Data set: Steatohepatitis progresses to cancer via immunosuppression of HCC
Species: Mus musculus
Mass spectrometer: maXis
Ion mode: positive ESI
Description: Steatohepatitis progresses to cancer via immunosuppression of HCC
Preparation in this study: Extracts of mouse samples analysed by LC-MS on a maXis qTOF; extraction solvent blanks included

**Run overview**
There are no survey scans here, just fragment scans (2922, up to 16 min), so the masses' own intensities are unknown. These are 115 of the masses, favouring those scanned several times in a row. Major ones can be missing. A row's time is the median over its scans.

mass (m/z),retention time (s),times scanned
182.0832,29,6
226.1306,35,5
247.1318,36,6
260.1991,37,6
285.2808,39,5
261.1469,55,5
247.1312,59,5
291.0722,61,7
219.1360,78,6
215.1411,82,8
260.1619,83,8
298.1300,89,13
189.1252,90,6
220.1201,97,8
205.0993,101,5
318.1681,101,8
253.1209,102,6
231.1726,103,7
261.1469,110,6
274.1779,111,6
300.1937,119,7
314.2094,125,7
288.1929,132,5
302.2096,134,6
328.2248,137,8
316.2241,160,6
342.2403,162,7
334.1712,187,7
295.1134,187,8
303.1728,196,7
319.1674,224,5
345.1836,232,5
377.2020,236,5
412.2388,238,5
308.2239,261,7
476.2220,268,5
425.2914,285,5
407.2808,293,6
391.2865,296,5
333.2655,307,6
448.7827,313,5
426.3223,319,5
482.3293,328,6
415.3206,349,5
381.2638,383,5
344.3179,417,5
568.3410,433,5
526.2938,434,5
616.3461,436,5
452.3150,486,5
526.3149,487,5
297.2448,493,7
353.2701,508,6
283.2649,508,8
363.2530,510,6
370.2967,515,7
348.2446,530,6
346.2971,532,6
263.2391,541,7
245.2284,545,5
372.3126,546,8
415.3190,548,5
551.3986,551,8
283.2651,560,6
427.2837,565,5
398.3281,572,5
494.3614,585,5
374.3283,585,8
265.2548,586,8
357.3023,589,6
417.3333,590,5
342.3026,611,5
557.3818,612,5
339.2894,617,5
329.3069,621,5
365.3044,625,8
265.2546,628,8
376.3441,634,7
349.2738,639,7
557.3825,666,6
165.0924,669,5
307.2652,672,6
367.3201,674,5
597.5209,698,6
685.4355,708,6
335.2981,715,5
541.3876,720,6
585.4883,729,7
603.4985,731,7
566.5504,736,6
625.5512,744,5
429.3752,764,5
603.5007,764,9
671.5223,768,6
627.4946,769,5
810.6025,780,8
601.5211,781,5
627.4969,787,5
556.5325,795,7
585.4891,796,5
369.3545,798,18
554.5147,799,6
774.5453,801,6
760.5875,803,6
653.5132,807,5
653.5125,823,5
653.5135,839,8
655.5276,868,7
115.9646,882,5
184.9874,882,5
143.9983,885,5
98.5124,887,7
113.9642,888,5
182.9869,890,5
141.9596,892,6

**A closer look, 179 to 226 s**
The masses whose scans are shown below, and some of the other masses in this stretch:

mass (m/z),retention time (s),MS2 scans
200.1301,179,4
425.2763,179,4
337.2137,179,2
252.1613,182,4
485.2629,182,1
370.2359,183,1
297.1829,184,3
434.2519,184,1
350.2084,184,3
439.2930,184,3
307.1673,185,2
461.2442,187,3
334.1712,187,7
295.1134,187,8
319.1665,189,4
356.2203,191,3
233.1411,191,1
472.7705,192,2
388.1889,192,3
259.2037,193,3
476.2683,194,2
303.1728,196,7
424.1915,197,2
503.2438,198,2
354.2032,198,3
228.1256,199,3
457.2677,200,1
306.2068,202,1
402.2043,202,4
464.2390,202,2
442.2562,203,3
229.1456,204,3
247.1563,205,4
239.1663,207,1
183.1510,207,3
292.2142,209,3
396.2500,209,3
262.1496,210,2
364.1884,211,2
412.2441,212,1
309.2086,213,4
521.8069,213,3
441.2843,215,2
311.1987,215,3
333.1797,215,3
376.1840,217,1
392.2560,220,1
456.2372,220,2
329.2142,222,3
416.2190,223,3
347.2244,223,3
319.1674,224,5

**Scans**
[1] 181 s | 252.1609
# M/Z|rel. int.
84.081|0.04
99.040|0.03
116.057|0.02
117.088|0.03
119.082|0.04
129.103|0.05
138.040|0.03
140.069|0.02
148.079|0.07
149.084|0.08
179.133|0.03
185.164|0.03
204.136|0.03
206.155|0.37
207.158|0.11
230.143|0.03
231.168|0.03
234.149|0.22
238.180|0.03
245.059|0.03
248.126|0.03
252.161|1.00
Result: Ion C14H22NO3+, likely [M+H]+ of C14H21NO3; structure open. Estimated probability 0.80.
Assigned peaks:
  84.081 C5H10N+
  206.155 C13H20NO+ (loss of CH2O2)
  234.149 C14H20NO2+ (loss of H2O)
  252.161 C14H22NO3+ (precursor)

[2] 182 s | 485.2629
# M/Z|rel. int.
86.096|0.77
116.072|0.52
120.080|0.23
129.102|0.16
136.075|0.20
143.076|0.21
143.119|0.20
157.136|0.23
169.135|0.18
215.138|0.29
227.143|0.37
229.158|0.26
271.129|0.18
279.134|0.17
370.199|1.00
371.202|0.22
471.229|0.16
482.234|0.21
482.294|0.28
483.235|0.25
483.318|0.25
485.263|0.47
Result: Fragments with one fitting formula: 116.072 C5H10NO2+, 86.096 C5H12N+. Formula: undetermined. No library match.

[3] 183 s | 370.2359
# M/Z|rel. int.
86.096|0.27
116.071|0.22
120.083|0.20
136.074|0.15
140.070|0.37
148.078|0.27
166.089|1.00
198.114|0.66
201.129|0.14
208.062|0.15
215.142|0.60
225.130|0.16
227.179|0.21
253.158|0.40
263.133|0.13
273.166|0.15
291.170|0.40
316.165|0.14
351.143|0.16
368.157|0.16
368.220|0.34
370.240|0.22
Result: Tentative composition C18H32N3O5+. This scan alone may not settle the call.

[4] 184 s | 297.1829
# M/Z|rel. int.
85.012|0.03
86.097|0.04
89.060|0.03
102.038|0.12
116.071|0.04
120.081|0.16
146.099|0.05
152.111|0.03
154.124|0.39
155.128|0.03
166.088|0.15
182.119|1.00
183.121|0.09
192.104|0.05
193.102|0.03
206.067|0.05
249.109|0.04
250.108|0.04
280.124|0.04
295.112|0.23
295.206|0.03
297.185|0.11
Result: Ion C15H25N2O4+, likely [M+H]+ of C15H24N2O4; structure open. Estimated probability 0.96.
Assigned peaks:
  86.097 C5H12N+
  120.081 C8H10N+
  154.124 C9H16NO+
  166.088 C9H12NO2+
  182.119 C10H16NO2+
  192.104 C11H14NO2+
  297.185 C15H25N2O4+ (precursor)

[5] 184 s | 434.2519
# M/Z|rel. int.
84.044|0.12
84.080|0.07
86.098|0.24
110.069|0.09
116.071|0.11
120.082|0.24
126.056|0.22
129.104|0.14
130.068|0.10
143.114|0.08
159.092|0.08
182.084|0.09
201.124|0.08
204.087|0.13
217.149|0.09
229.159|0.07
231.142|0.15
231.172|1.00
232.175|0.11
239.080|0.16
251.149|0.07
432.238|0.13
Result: Ion C19H36N3O8+, likely [M+H]+ of C19H35N3O8; structure open. This scan alone may not settle the call. Estimated probability 0.75.
Assigned peaks:
  84.044 C4H6NO+
  84.080 C5H10N+
  116.071 C5H10NO2+
  120.082 C8H10N+
  126.056 C6H8NO2+
  129.104 C6H13N2O+
  159.092 C10H11N2+
  182.084 C9H12NO3+
  201.124 C9H17N2O3+
  204.087 C8H14NO5+
  229.159 C16H21O+
  231.172 C11H23N2O3+
  251.149 C11H23O6+

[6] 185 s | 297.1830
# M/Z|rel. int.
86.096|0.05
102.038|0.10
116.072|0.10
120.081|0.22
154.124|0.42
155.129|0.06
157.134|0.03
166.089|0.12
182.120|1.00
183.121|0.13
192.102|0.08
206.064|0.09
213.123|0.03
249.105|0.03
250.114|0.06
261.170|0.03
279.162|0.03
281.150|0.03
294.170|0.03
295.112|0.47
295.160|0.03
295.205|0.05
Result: Ion C15H25N2O4+, likely [M+H]+ of C15H24N2O4; structure open. Estimated probability 0.95.
Assigned peaks:
  86.096 C5H12N+
  116.072 C5H10NO2+
  120.081 C8H10N+
  154.124 C9H16NO+
  182.120 C10H16NO2+
  192.102 C11H14NO2+

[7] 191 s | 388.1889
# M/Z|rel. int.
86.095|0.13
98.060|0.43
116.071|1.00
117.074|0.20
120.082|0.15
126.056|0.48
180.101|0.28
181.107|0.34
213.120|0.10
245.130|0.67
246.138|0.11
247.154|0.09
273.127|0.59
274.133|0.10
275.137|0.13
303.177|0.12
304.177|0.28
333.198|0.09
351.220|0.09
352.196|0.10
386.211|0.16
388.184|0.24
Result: Ion C20H26N3O5+, likely [M+H]+ of C20H25N3O5; structure open. Estimated probability 0.95. Class: Carboxylic acids and derivatives.
Possible structures for C20H25N3O5 [M+H]+ (probability):
  O=CN1CCCC1C(=O)NC(Cc1ccccc1)C(=O)N1CCCC1C(=O)O (in silico) (20%)
  none of these (80%)
Assigned peaks:
  98.060 C5H8NO+
  116.071 C5H10NO2+
  120.082 C8H10N+
  126.056 C6H8NO2+
  180.101 C10H14NO2+
  181.107 C7H17O5+
  245.130 C14H17N2O2+
  388.184 C20H26N3O5+ (precursor)

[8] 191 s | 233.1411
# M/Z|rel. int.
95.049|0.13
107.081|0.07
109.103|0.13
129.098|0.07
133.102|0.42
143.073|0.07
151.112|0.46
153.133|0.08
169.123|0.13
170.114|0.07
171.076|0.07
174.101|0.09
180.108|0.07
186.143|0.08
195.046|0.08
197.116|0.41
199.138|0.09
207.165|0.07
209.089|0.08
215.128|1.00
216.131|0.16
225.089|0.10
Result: [M+H]+ of C11H20O5; a weak lead is 3-hydroxyundecanedioic acid, O=C(O)CCCCCCCC(O)CC(=O)O or something close to it. This scan alone may not settle the call. Estimated probability 0.51.
Possible structures for C11H20O5 [M+H]+ (probability):
  3-hydroxyundecanedioic acid, O=C(O)CCCCCCCC(O)CC(=O)O (41%)
  none of these (59%)
Assigned peaks:
  95.049 C6H7O+
  133.102 C10H13+
  151.112 C10H15O+
  169.123 C10H17O2+ (loss of CH2O2 + H2O)
  215.128 C11H19O4+ (loss of H2O)

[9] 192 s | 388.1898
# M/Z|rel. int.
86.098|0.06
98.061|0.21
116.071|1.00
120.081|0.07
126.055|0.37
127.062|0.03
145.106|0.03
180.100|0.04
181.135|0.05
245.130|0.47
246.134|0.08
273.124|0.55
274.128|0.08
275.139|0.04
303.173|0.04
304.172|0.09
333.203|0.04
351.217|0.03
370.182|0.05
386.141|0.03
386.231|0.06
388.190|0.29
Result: Ion C20H26N3O5+, likely [M+H]+ of C20H25N3O5; structure open. Estimated probability 0.98. Class: Carboxylic acids and derivatives.
Possible structures for C20H25N3O5 [M+H]+ (probability):
  O=CN1CCCC1C(=O)NC(Cc1ccccc1)C(=O)N1CCCC1C(=O)O (in silico) (20%)
  none of these (80%)
Assigned peaks:
  98.061 C5H8NO+
  116.071 C5H10NO2+
  120.081 C8H10N+
  126.055 C6H8NO2+
  181.135 C10H17N2O+
  245.130 C14H17N2O2+
  273.124 C15H17N2O3+
  275.139 C15H19N2O3+
  388.190 C20H26N3O5+ (precursor)

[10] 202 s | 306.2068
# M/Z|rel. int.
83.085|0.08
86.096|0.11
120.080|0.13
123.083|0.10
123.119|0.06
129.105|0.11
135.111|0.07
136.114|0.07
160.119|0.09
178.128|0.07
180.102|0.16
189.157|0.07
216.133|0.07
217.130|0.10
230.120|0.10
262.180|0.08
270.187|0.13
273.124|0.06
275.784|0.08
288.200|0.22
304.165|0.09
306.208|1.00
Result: Ion C18H28NO3+, likely [M+H]+ of C18H27NO3; structure open.

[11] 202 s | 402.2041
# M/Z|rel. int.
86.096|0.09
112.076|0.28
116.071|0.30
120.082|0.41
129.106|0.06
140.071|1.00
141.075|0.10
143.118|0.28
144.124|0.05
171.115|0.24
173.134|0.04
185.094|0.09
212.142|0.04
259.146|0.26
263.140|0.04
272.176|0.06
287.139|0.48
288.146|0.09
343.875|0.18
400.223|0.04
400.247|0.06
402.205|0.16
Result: Ion C21H28N3O5+, likely [M+H]+ of C21H27N3O5; structure open. Estimated probability 0.97.
Possible structures for C21H27N3O5 [M+H]+ (probability):
  CC(=O)N1CCCC1C(=O)NC(Cc1ccccc1)C(=O)N1CCCC1C(=O)O (in silico) (19%)
  none of these (81%)
Assigned peaks:
  86.096 C5H12N+
  112.076 C6H10NO+
  116.071 C5H10NO2+
  120.082 C8H10N+
  140.071 C7H10NO2+
  143.118 C7H15N2O+
  171.115 C8H15N2O2+
  185.094 C8H13N2O3+
  259.146 C15H19N2O2+
  263.140 C14H19N2O3+
  272.176 C16H22N3O+
  287.139 C16H19N2O3+
  402.205 C21H28N3O5+ (precursor)

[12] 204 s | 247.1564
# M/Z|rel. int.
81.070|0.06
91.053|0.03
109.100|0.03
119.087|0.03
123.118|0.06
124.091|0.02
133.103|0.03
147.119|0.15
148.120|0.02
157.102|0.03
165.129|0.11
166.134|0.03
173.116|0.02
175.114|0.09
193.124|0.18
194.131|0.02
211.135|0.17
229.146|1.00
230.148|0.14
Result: Ion C12H23O5+, likely [M+H]+ of C12H22O5; structure open. Estimated probability 0.97.
Assigned peaks:
  81.070 C6H9+
  123.118 C9H15+
  165.129 C11H17O+
  193.124 C12H17O2+ (loss of 3 H2O)
  211.135 C12H19O3+ (loss of 2 H2O)
  229.146 C12H21O4+ (loss of H2O)

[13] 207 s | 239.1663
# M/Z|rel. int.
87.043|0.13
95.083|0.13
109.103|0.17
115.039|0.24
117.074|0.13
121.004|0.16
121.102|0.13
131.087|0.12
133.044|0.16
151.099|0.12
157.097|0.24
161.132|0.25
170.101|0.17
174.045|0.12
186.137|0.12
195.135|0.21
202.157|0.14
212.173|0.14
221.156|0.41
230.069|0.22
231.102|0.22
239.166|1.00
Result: Tentative composition C14H23O3+. Some main peaks are unassigned, so the spectrum may be mixed.

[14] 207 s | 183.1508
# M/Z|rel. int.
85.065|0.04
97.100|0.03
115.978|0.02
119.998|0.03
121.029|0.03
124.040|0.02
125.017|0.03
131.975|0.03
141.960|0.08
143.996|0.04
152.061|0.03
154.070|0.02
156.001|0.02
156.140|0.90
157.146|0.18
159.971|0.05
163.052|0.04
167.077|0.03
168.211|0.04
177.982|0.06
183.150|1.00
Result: Ion C10H19N2O+, likely [M+H]+ of C10H18N2O; structure open. Estimated probability 0.94.
Possible structures for C10H18N2O [M+H]+ (probability):
  2-methyl-2-(oxolan-2-ylmethylamino)butanenitrile, CCC(C)(C#N)NCC1CCCO1 (4%)
  2-(oxolan-2-ylmethylamino)pentanenitrile, CCCC(C#N)NCC1CCCO1 (3%)
  CN(CC1CCCO1)C(C)(C)C#N (3%)
  none of these (90%)
Assigned peaks:
  85.065 C5H9O+ (loss of C5H10N2)
  156.140 C9H18NO+ (loss of HCN)
  183.150 C10H19N2O+ (precursor)

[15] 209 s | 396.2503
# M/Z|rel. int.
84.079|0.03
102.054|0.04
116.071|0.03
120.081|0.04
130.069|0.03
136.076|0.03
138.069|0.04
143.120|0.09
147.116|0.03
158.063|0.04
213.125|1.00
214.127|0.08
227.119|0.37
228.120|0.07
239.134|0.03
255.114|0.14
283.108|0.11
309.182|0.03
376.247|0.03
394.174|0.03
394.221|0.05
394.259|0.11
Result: Ion C20H34N3O5+, likely [M+H]+ of C20H33N3O5; structure open. Estimated probability 0.91.
Possible structures for C20H33N3O5 [M+H]+ (probability):
  CCCC(=O)NC(C(=O)N1CCCC1C(=O)N1CCCC1C(=O)O)C(C)CC (in silico) (16%)
  none of these (84%)
Assigned peaks:
  102.054 C4H8NO2+
  120.081 C8H10N+
  143.120 C7H15N2O+
  213.125 C10H17N2O3+

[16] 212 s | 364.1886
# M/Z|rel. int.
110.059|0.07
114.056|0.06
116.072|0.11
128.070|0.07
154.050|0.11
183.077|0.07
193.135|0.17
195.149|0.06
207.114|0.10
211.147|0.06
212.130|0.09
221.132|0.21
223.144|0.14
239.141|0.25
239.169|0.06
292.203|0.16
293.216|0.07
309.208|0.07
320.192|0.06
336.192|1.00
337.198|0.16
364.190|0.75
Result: Composition C18H26N3O5+; not identified further. Estimated probability 0.92.
Assigned peaks:
  110.059 C6H8NO+
  114.056 C5H8NO2+
  116.072 C5H10NO2+
  128.070 C6H10NO2+
  154.050 C7H8NO3+
  183.077 C8H11N2O3+
  193.135 C11H17N2O+
  195.149 C11H19N2O+
  207.114 C11H15N2O2+
  211.147 C11H19N2O2+
  212.130 C11H18NO3+
  221.132 C17H17+
  223.144 C12H19N2O2+
  239.141 C12H19N2O3+
  292.203 C16H26N3O2+ (loss of C2O3)
  336.192 C17H26N3O4+ (loss of CO)
  364.190 C18H26N3O5+ (precursor)

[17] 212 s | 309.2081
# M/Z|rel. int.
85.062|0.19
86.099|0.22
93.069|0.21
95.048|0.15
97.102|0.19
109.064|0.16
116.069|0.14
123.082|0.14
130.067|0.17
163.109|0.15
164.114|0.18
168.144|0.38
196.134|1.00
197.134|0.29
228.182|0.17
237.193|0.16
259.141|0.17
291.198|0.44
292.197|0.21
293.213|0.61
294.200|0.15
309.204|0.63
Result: Composition C18H29O4+; not identified further. This scan alone may not settle the call. Some main peaks are unassigned, so the spectrum may be mixed.

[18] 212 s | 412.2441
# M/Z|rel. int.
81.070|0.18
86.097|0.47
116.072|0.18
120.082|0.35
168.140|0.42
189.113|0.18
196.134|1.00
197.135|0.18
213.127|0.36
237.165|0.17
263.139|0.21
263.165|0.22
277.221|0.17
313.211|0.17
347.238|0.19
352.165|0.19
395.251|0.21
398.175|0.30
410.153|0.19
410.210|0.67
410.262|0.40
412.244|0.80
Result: Fragments with one fitting formula: 120.082 C8H10N+, 116.072 C5H10NO2+, 86.097 C5H12N+. Formula: undetermined. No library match.

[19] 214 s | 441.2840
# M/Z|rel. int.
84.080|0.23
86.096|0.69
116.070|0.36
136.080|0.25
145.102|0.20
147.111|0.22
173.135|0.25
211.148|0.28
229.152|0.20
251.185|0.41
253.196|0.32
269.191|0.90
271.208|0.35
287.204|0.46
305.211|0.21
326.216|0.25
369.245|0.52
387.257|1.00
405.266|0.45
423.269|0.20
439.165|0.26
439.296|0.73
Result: Losses from the precursor: 2 H2O to 405.266. Fragments with one fitting formula: 145.102 C11H13+, 116.070 C5H10NO2+, 86.096 C5H12N+, 84.080 C5H10N+. Formula: undetermined. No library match.

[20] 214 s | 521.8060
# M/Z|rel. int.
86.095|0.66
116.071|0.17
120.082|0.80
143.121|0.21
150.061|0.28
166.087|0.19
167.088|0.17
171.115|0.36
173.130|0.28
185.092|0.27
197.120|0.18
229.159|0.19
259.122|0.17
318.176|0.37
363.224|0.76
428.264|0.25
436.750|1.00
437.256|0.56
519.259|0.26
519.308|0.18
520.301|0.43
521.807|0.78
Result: Fragments with one fitting formula: 120.082 C8H10N+, 116.071 C5H10NO2+. Formula: undetermined. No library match.

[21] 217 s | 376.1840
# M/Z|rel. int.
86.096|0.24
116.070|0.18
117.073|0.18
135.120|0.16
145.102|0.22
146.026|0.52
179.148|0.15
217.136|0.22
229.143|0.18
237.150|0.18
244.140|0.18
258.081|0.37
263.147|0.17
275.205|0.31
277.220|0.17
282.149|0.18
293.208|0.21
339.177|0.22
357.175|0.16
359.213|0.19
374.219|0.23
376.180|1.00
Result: Losses from the precursor: C5H8O4 to 244.140. Fragments with one fitting formula: 145.102 C11H13+, 116.070 C5H10NO2+, 86.096 C5H12N+. Formula: undetermined. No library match.

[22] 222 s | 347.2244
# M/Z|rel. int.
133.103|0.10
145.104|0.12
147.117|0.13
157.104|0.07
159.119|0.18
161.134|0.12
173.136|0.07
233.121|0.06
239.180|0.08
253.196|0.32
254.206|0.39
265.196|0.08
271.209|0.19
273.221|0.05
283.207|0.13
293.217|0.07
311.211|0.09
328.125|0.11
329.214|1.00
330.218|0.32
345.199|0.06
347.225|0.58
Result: Composition C21H31O4+; not identified further. Estimated probability 1.00. Class: Steroids and steroid derivatives.
Assigned peaks:
  133.103 C10H13+
  147.117 C11H15+
  161.134 C12H17+
  239.180 C18H23+
  253.196 C19H25+ (loss of C2H6O4)
  265.196 C20H25+
  273.221 C19H29O+ (loss of C2H2O3)
  283.207 C20H27O+ (loss of CH2O2 + H2O)
  329.214 C21H29O3+ (loss of H2O)
  347.225 C21H31O4+ (precursor)

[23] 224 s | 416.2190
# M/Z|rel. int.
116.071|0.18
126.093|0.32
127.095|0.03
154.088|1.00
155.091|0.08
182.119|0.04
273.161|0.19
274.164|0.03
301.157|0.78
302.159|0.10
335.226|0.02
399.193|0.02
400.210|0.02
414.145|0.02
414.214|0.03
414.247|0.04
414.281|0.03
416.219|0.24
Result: Ion C22H30N3O5+, likely [M+H]+ of C22H29N3O5; structure open. Estimated probability 0.94.
Assigned peaks:
  116.071 C5H10NO2+
  126.093 C7H12NO+
  154.088 C8H12NO2+
  182.119 C10H16NO2+
  273.161 C16H21N2O2+
  301.157 C17H21N2O3+
  416.219 C22H30N3O5+ (precursor)

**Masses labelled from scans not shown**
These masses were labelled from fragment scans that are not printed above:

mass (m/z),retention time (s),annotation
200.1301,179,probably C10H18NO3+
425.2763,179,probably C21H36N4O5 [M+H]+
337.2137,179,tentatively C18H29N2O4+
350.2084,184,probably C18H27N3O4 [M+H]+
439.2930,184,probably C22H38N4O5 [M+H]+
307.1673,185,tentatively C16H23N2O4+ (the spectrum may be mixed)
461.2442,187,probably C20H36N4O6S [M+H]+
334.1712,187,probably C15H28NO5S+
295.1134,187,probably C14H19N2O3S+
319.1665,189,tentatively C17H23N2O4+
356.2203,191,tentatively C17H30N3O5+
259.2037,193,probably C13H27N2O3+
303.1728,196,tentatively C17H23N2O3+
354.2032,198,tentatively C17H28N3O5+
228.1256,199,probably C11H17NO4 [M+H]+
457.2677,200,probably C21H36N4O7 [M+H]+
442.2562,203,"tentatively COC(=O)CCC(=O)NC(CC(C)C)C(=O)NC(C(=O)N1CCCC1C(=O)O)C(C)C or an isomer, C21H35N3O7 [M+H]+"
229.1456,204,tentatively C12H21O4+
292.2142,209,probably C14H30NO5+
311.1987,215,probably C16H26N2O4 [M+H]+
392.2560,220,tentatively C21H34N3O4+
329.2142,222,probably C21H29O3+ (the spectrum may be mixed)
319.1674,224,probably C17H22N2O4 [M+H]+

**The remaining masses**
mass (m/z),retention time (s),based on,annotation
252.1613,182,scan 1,probably C14H21NO3 [M+H]+
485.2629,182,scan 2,no label
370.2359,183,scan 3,tentatively C18H32N3O5+
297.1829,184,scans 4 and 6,probably C15H24N2O4 [M+H]+
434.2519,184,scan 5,probably C19H35N3O8 [M+H]+
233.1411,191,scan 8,"tentatively 3-hydroxyundecanedioic acid or an isomer, C11H20O5 [M+H]+"
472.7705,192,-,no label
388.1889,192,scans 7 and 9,probably C20H25N3O5 [M+H]+
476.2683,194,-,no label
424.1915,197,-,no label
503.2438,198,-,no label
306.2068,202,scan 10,probably C18H27NO3 [M+H]+
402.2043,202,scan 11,probably C21H27N3O5 [M+H]+
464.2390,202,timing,probably [M+Na]+ of the molecule that gives 442.2562 (C21H35N3O7)
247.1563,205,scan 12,probably C12H22O5 [M+H]+
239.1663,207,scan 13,tentatively C14H23O3+ (the spectrum may be mixed)
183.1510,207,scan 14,probably C10H18N2O [M+H]+
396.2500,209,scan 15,probably C20H33N3O5 [M+H]+
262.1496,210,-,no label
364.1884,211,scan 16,C18H26N3O5+
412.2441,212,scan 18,no label
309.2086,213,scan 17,probably C18H29O4+ (the spectrum may be mixed)
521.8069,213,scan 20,no label
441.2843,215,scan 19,no label
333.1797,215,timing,probably [M+Na]+ of the molecule that gives 311.1987 (C16H26N2O4)
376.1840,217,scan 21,no label
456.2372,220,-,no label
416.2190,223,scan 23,probably C22H29N3O5 [M+H]+
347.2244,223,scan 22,C21H31O4+

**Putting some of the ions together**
- At 203 s, 2 masses probably come from one molecule, tentatively COC(=O)CCC(=O)NC(CC(C)C)C(=O)NC(C(=O)N1CCCC1C(=O)O)C(C)C or an isomer (C21H35N3O7): 442.2562 [M+H]+ and 464.2390 [M+Na]+.
- At 215 s, 2 masses probably come from one molecule, C16H26N2O4: 311.1987 [M+H]+ and 333.1797 [M+Na]+.